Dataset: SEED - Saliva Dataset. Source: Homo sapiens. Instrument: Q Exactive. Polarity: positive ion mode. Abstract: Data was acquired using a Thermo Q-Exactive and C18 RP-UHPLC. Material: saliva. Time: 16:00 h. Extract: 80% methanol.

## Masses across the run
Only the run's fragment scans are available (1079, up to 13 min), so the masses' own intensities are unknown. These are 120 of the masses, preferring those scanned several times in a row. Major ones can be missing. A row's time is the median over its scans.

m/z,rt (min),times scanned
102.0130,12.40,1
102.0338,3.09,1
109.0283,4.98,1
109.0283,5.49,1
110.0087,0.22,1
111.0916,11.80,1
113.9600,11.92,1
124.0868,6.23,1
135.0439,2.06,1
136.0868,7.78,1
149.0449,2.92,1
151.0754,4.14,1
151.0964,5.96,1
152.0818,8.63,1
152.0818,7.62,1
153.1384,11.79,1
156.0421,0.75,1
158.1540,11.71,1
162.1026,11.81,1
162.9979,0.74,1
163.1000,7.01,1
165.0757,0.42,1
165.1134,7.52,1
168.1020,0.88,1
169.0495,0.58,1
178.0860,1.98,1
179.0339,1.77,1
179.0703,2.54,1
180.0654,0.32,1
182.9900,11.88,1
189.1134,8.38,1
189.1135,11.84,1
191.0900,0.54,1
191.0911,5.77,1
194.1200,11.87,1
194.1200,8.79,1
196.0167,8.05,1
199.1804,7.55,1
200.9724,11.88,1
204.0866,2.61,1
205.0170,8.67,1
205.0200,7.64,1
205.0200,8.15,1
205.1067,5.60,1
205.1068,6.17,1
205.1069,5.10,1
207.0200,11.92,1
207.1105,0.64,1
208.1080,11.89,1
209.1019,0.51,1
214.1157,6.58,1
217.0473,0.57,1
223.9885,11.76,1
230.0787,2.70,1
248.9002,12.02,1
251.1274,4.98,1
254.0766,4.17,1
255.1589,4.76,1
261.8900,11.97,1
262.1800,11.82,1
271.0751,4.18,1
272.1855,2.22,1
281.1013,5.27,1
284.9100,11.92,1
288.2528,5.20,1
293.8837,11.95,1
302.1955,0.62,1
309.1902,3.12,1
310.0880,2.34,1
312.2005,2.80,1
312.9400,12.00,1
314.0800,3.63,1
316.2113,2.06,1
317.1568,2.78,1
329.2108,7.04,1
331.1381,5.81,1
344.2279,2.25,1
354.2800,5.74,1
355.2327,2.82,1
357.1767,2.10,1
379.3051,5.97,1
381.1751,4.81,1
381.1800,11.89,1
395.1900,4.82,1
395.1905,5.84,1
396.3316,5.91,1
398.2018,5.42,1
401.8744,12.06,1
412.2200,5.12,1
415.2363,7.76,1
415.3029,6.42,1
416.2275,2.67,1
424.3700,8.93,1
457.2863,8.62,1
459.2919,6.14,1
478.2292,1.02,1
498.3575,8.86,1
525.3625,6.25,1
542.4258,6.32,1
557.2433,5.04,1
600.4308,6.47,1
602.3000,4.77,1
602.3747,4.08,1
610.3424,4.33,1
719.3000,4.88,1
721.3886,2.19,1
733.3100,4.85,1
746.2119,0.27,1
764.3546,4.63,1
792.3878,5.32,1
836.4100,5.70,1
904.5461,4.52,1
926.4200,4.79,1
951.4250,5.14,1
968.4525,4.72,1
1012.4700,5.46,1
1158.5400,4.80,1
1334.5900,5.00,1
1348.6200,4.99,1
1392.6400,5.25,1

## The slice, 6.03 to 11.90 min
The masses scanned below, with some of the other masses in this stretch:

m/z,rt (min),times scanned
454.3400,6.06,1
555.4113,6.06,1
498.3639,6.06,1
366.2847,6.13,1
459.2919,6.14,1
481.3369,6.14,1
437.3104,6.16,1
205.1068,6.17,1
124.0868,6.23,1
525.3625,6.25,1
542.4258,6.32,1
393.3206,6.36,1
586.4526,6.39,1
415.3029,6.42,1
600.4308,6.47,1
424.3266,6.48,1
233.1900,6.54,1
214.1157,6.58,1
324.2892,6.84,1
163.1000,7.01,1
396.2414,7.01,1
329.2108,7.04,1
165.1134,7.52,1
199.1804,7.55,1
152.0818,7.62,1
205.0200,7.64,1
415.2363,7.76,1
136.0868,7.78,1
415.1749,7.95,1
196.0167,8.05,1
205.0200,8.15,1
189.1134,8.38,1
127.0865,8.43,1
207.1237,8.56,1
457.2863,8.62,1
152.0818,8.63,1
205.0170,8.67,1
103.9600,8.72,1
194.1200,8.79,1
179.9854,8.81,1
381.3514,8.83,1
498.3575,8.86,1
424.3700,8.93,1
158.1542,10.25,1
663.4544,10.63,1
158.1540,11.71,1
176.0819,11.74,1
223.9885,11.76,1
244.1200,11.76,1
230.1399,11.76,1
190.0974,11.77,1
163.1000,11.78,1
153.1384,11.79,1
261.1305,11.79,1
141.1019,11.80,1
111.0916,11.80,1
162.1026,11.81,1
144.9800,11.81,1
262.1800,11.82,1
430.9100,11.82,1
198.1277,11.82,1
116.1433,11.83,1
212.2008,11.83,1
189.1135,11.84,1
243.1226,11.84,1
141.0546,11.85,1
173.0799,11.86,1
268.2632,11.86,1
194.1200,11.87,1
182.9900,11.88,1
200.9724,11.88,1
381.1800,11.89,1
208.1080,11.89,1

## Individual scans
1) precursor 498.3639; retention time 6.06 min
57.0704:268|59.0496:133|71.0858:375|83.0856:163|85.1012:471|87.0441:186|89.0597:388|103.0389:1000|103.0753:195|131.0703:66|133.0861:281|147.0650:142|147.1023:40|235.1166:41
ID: [M+NH4]+ of C24H48O9; a weak lead is CCCCCCCCCCOCCOCCOCCOCCOCCOCCOCC(=O)O or something close to it. Estimated probability 0.59. Class: Carboxylic acids and derivatives.
Fragment ions: 57.0704 C4H9+ | 59.0496 C3H7O+ | 71.0858 C5H11+ | 83.0856 C6H11+ | 85.1012 C6H13+ | 87.0441 C4H7O2+ | 89.0597 C4H9O2+ | 103.0389 C4H7O3+ | 103.0753 C5H11O2+ | 131.0703 C6H11O3+ | 133.0861 C6H13O3+ | 147.0650 C6H11O4+ | 147.1023 C7H15O3+ | 235.1166 C10H19O6+

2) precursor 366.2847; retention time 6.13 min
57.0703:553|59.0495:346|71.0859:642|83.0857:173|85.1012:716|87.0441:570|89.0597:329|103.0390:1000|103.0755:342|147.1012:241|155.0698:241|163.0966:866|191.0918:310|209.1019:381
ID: Ion C18H40NO6+, likely [M+NH4]+ of C18H36O6; structure open. Estimated probability 0.99.
Fragment ions: 57.0703 C4H9+ | 59.0495 C3H7O+ | 71.0859 C5H11+ | 83.0857 C6H11+ | 85.1012 C6H13+ | 87.0441 C4H7O2+ | 89.0597 C4H9O2+ | 103.0390 C4H7O3+ | 103.0755 C5H11O2+ | 147.1012 C7H15O3+ | 155.0698 C8H11O3+ | 163.0966 C7H15O4+ | 191.0918 C8H15O5+ | 209.1019 C8H17O6+ (C10H23N lost)
Possible structures for C18H36O6 [M+NH4]+ (probability): 2-[2-[2-(2-decoxyethoxy)ethoxy]ethoxy]acetic acid, CCCCCCCCCCOCCOCCOCCOCC(=O)O (0.44) | something else (0.56)

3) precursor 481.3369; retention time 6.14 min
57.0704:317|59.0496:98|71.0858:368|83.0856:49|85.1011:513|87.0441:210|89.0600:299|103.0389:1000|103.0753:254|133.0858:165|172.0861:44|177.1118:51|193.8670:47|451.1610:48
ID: Appears at about the same time as scan 1, and together they fit one molecule, C24H48O9, as [M+NH4]+ there and [M+H]+ here. The ion is then C24H49O9+.
Fragment ions: 57.0704 C4H9+ | 59.0496 C3H7O+ | 71.0858 C5H11+ | 83.0856 C6H11+ | 85.1011 C6H13+ | 87.0441 C4H7O2+ | 89.0600 C4H9O2+ | 103.0389 C4H7O3+ | 103.0753 C5H11O2+ | 133.0858 C6H13O3+ | 177.1118 C8H17O4+
Possible structures for C24H48O9 [M+H]+ (probability): CCCCCCCCCCOCCOCCOCCOCCOCCOCCOCC(=O)O (0.16) | something else (0.84)

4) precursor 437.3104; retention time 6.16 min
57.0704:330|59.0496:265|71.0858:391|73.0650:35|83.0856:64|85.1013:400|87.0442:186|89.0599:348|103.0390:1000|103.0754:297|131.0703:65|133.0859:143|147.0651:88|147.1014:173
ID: Ion C22H45O8+, likely [M+H]+ of C22H44O8; structure open. Estimated probability 0.97.
Fragment ions: 57.0704 C4H9+ | 59.0496 C3H7O+ | 71.0858 C5H11+ | 83.0856 C6H11+ | 85.1013 C6H13+ | 87.0442 C4H7O2+ | 89.0599 C4H9O2+ | 103.0390 C4H7O3+ | 103.0754 C5H11O2+ | 131.0703 C6H11O3+ | 133.0859 C6H13O3+ | 147.0651 C6H11O4+ | 147.1014 C7H15O3+
Possible structures for C22H44O8 [M+H]+ (probability): CCCCCCCCCCOCCOCCOCCOCCOCCOCC(=O)O (0.23) | something else (0.77)

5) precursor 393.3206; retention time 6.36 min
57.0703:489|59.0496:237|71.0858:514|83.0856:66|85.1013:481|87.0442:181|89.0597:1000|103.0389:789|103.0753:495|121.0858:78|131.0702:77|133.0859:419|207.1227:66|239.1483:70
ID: The ion is C21H45O6+. Estimated probability 1.00. Class: Organooxygen compounds.
Fragment ions: 57.0703 C4H9+ | 59.0496 C3H7O+ | 71.0858 C5H11+ | 83.0856 C6H11+ | 85.1013 C6H13+ | 87.0442 C4H7O2+ | 103.0389 C4H7O3+ | 103.0753 C5H11O2+ | 121.0858 C5H13O3+ | 131.0702 C6H11O3+ | 207.1227 C9H19O5+ (C12H26O lost) | 239.1483 C10H23O6+ (C11H22 lost)

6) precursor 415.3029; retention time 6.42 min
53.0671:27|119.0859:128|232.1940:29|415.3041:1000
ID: [M+Na]+ of C21H44O6; a weak lead is 2-[2-[2-[2-(2-undecoxyethoxy)ethoxy]ethoxy]ethoxy]ethanol, CCCCCCCCCCCOCCOCCOCCOCCOCCO or something close to it. Estimated probability 0.52. Class: Organooxygen compounds. This ion alone may not settle the call.
Fragment ions: 119.0859 C9H11+ | 415.3041 C21H44NaO6+ precursor

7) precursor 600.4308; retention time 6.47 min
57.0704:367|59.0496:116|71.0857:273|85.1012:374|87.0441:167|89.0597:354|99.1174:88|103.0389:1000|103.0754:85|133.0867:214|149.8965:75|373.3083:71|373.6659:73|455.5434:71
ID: Ion C29H62NO11+, likely [M+NH4]+ of C29H58O11; structure open. Estimated probability 0.97.
Fragment ions: 57.0704 C4H9+ | 59.0496 C3H7O+ | 71.0857 C5H11+ | 85.1012 C6H13+ | 87.0441 C4H7O2+ | 89.0597 C4H9O2+ | 99.1174 C7H15+ | 103.0389 C4H7O3+ | 103.0754 C5H11O2+ | 133.0867 C6H13O3+
Possible structures for C29H58O11 [M+NH4]+ (probability): CCCCCCCCCCCOCCOCCOCCOCCOCCOCCOCCOCCOCC(=O)O (in silico) (0.19) | something else (0.81)

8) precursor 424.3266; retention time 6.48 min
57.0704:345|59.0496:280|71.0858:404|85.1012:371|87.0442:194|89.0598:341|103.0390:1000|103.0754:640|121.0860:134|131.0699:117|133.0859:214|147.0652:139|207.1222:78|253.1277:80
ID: Ion C21H46NO7+, likely [M+NH4]+ of C21H42O7; structure open. Estimated probability 0.95.
Fragment ions: 57.0704 C4H9+ | 59.0496 C3H7O+ | 71.0858 C5H11+ | 85.1012 C6H13+ | 87.0442 C4H7O2+ | 89.0598 C4H9O2+ | 103.0390 C4H7O3+ | 103.0754 C5H11O2+ | 121.0860 C5H13O3+ | 131.0699 C6H11O3+ | 133.0859 C6H13O3+ | 147.0652 C6H11O4+ | 207.1222 C9H19O5+ | 253.1277 C10H21O7+ (C11H25N lost)
Possible structures for C21H42O7 [M+NH4]+ (probability): CCCCCCCCCCCOCCOCCOCCOCCOCC(=O)O (0.50) | something else (0.50)

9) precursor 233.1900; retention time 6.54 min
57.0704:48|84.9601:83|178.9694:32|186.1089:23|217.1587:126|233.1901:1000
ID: The ion is C16H25O+. Estimated probability 0.95.
Fragment ions: 57.0704 C4H9+ (C12H16O lost) | 217.1587 C15H21O+ (CH4 lost) | 233.1901 C16H25O+ precursor

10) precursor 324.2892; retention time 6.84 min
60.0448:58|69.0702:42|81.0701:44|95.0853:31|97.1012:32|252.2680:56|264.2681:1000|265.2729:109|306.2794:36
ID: The ion is C20H38NO2+. Estimated probability 1.00. Class: Sphingolipids.
Fragment ions: 60.0448 C2H6NO+ | 69.0702 C5H9+ | 81.0701 C6H9+ | 252.2680 C17H34N+ (C3H4O2 lost) | 264.2681 C18H34N+ (C2H4O2 lost)

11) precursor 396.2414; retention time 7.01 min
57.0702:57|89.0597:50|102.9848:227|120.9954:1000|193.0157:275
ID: Ion C18H38NO6S+, likely [M+NH4]+ of C18H34O6S; structure open. Estimated probability 0.96. Class: Carboxylic acids and derivatives.
Fragment ions: 57.0702 C4H9+ | 89.0597 C4H9O2+ | 102.9848 C3H3O2S+ | 120.9954 C3H5O3S+
Possible structures for C18H34O6S [M+NH4]+ (probability): CCCCCCCCCCCCOC(=O)CCS(=O)(=O)CCC(=O)O (in silico) (0.17) | something else (0.83)

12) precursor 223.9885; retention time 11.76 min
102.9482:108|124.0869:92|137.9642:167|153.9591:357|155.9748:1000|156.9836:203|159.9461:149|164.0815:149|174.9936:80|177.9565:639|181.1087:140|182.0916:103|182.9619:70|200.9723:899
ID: Likely inorganic or metal-containing ion. Estimated probability 0.80.

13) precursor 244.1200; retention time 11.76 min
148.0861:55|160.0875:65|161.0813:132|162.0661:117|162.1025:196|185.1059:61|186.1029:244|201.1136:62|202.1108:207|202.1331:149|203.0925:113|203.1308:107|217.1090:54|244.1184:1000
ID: Neutral losses: HCN to 217.1090, HNCO to 201.1136. Small ions: 162.1025 C9H12N3+, 161.0813 C7H13O4+. No confident formula. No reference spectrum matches.

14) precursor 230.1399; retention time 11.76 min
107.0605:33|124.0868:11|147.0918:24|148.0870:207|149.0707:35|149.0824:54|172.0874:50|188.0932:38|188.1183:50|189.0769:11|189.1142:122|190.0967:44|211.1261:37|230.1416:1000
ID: Neutral losses: C3H6 to 188.0932. Small ions: 149.0824 C7H9N4+, 148.0870 C8H10N3+, 147.0918 C9H11N2+, 124.0868 C6H10N3+, 107.0605 C6H7N2+. No confident formula. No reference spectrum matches.

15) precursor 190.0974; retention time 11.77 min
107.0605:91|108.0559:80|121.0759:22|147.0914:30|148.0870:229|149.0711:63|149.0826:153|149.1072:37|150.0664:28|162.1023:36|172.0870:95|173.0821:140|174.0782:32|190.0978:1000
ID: Ion C10H12N3O+, likely [M+H]+ of C10H11N3O; structure open. Estimated probability 0.77.
Fragment ions: 107.0605 C6H7N2+ (C4H5NO lost) | 108.0559 C5H6N3+ (C5H6O lost) | 121.0759 C7H9N2+ (C3H3NO lost) | 147.0914 C9H11N2+ (HNCO lost) | 148.0870 C8H10N3+ (C2H2O lost) | 149.0711 C8H9N2O+ (C2H3N lost) | 149.0826 C9H11NO+• | 150.0664 C7H8N3O+ (C3H4 lost) | 162.1023 C9H12N3+ (CO lost) | 172.0870 C10H10N3+ (H2O lost) | 174.0782 C10H10N2O+• | 190.0978 C10H12N3O+ precursor
Possible structures for C10H11N3O [M+H]+ (probability): Cc1cc(C)n2c(=O)cc(C)nc2n1 (in silico) (0.10) | something else (0.90)

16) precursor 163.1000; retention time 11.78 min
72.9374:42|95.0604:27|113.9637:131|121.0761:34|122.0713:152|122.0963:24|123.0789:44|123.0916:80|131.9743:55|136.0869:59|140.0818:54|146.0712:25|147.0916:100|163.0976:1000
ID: Tentative composition C8H11N4+.

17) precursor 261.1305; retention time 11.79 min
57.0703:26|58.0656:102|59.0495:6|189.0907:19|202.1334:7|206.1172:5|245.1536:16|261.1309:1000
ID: Tentative composition C10H22NaO6+. This ion alone may not settle the call.

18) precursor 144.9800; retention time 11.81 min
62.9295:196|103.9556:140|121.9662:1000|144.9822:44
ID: Likely inorganic or metal-containing ion. This scan alone may not settle the call. Estimated probability 0.78.

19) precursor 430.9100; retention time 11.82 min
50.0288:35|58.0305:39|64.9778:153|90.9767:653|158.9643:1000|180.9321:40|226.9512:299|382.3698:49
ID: Likely salt cluster ion. Estimated probability 0.80.

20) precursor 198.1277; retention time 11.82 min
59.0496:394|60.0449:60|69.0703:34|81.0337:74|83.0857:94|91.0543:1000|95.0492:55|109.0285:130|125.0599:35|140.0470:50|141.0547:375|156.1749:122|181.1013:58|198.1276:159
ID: The ion is C14H16N+.

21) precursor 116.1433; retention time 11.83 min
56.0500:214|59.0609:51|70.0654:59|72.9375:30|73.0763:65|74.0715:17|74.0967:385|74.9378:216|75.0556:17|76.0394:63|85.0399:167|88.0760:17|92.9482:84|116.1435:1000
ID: Ion C7H18N+, likely [M+H]+ of C7H17N; structure open.

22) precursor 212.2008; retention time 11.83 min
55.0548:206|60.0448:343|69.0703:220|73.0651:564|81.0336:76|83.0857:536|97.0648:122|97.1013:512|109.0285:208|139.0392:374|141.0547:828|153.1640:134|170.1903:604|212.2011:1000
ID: The ion is C13H26NO+. Estimated probability 1.00.
Fragment ions: 55.0548 C4H7+ (C9H19NO lost) | 60.0448 C2H6NO+ (C11H20 lost) | 69.0703 C5H9+ (C8H17NO lost) | 73.0651 C4H9O+ (C9H17N lost) | 81.0336 C5H5O+ | 83.0857 C6H11+ (C7H15NO lost) | 97.0648 C6H9O+ (C7H17N lost) | 97.1013 C7H13+ (C6H13NO lost) | 153.1640 C11H21+ (C2H5NO lost) | 170.1903 C11H24N+ (C2H2O lost) | 212.2011 C13H26NO+ precursor

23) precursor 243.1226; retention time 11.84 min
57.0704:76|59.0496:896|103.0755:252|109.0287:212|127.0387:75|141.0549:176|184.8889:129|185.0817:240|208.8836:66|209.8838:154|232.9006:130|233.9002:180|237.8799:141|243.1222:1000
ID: Tentative composition C12H19O5+. Estimated probability 0.51.
Fragment ions: 57.0704 C4H9+ (C8H10O5 lost) | 59.0496 C3H7O+ (C9H12O4 lost) | 103.0755 C5H11O2+ (C7H8O3 lost) | 109.0287 C6H5O2+ (C6H14O3 lost) | 127.0387 C6H7O3+ (C6H12O2 lost) | 141.0549 C7H9O3+ (C5H10O2 lost) | 185.0817 C9H13O4+ (C3H6O lost) | 243.1222 C12H19O5+ precursor

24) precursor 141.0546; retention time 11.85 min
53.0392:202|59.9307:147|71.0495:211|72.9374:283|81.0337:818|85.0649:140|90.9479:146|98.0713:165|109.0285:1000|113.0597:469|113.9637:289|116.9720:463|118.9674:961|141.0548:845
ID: Tentative composition C7H9O3+. This scan alone may not settle the call.

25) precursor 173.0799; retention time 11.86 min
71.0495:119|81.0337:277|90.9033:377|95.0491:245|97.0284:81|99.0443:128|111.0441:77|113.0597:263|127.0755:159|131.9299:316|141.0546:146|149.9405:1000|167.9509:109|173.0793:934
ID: Neutral losses: CH4O to 141.0546, CH2O2 to 127.0755, C2H4O2 to 113.0597. Small ions: 141.0546 C7H9O3+, 127.0755 C7H11O2+, 113.0597 C6H9O2+, 111.0441 C6H7O2+, 99.0443 C5H7O2+, 97.0284 C5H5O2+, 95.0491 C6H7O+, 81.0337 C5H5O+, 71.0495 C4H7O+. No confident formula. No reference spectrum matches.

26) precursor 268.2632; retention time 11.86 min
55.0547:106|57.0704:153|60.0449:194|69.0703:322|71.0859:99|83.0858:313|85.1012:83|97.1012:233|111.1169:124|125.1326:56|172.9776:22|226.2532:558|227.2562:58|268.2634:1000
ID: Tentative composition C17H34NO+. Estimated probability 0.88.
Fragment ions: 55.0547 C4H7+ | 57.0704 C4H9+ | 60.0449 C2H6NO+ | 69.0703 C5H9+ (C12H25NO lost) | 71.0859 C5H11+ (C12H23NO lost) | 83.0858 C6H11+ (C11H23NO lost) | 85.1012 C6H13+ (C11H21NO lost) | 97.1012 C7H13+ (C10H21NO lost) | 111.1169 C8H15+ (C9H19NO lost) | 125.1326 C9H17+ (C8H17NO lost) | 226.2532 C15H32N+ (C2H2O lost) | 268.2634 C17H34NO+ precursor

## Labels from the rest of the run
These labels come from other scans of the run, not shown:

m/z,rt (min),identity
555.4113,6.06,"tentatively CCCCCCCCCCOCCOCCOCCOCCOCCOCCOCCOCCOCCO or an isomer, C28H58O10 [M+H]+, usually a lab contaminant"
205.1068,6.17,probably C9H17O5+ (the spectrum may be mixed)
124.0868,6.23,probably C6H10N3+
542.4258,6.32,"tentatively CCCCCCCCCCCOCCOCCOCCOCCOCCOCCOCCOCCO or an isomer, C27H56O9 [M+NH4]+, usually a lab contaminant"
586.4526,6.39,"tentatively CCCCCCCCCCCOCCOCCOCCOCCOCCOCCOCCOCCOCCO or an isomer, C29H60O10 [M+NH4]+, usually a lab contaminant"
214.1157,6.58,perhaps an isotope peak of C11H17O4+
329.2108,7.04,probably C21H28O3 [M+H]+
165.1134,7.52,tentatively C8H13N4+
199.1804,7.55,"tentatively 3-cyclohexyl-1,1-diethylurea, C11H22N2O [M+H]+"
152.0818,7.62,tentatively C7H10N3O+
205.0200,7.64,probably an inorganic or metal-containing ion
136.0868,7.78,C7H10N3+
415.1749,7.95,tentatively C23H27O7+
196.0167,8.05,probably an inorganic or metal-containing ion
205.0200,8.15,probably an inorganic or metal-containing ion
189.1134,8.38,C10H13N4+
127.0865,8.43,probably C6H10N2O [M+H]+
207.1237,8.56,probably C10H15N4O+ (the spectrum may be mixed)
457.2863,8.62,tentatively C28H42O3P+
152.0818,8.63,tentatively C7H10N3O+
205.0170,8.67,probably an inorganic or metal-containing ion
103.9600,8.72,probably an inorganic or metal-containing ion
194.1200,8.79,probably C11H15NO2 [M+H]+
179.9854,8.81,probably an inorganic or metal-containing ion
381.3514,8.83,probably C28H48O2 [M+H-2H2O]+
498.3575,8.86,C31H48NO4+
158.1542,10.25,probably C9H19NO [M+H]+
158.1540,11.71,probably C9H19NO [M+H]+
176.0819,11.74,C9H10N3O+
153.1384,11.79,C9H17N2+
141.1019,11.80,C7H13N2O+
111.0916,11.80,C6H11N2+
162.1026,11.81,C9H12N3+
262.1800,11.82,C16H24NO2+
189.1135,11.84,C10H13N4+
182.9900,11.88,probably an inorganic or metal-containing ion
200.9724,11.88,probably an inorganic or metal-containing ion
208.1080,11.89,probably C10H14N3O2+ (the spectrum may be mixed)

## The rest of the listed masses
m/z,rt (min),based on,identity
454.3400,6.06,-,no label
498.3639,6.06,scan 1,"tentatively CCCCCCCCCCOCCOCCOCCOCCOCCOCCOCC(=O)O or an isomer, C24H48O9 [M+NH4]+, usually a lab contaminant"
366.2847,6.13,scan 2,probably C18H36O6 [M+NH4]+
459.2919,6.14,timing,"probably [M+Na]+ of the molecule that gives 437.3104 (C22H44O8), in a PEG-type series, so probably a contaminant"
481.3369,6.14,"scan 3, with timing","probably [M+H]+ of the molecule that gives 498.3639 (tentatively CCCCCCCCCCOCCOCCOCCOCCOCCOCCOCC(=O)O or an isomer), usually a lab contaminant"
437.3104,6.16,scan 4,"probably C22H44O8 [M+H]+, in a PEG-type series, so probably a contaminant"
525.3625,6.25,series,"likely a PEG-type polymer or detergent, one of a series 44.026 Da apart in neutral mass"
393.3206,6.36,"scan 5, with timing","probably [M+H]+ of the molecule that gives 415.3029 (C21H44O6), usually a lab contaminant"
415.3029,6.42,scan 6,"tentatively 2-[2-[2-[2-(2-undecoxyethoxy)ethoxy]ethoxy]ethoxy]ethanol or an isomer, C21H44O6 [M+Na]+, usually a lab contaminant"
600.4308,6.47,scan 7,"probably C29H58O11 [M+NH4]+, in a PEG-type series, so probably a contaminant"
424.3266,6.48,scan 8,"probably C21H42O7 [M+NH4]+, in a PEG-type series, so probably a contaminant"
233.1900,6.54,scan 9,C16H25O+
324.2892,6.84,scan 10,C20H38NO2+
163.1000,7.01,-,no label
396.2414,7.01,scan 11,probably C18H34O6S [M+NH4]+
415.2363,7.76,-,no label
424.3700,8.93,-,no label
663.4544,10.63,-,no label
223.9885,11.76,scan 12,probably an inorganic or metal-containing ion
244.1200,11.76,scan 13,no label
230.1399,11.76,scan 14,no label
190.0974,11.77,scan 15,probably C10H11N3O [M+H]+
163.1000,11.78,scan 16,tentatively C8H11N4+
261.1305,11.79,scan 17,tentatively C10H22NaO6+
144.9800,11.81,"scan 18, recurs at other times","probably an inorganic or metal-containing ion (perhaps background, or a peak's tail)"
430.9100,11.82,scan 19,probably a salt cluster ion
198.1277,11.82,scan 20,probably C14H16N+
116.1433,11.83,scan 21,probably C7H17N [M+H]+
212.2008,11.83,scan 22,C13H26NO+
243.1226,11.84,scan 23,tentatively C12H19O5+
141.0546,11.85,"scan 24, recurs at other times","tentatively C7H9O3+ (perhaps background, or a peak's tail)"
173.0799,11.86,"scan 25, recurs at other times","no label (perhaps background, or a peak's tail)"
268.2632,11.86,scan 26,tentatively C17H34NO+
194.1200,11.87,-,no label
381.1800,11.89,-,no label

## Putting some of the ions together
- At 6.06 min, 2 masses probably come from one molecule, tentatively CCCCCCCCCCOCCOCCOCCOCCOCCOCCOCC(=O)O or an isomer (C24H48O9), usually a lab contaminant: 498.3639 [M+NH4]+ and 481.3369 [M+H]+.
- At 6.16 min, 2 masses probably come from one molecule, C22H44O8, in a PEG-type series, so probably a contaminant: 437.3104 [M+H]+ and 459.2919 [M+Na]+.
- At 6.42 min, 2 masses probably come from one molecule, tentatively 2-[2-[2-[2-(2-undecoxyethoxy)ethoxy]ethoxy]ethoxy]ethanol or an isomer (C21H44O6), usually a lab contaminant: 415.3029 [M+Na]+ and 393.3206 [M+H]+.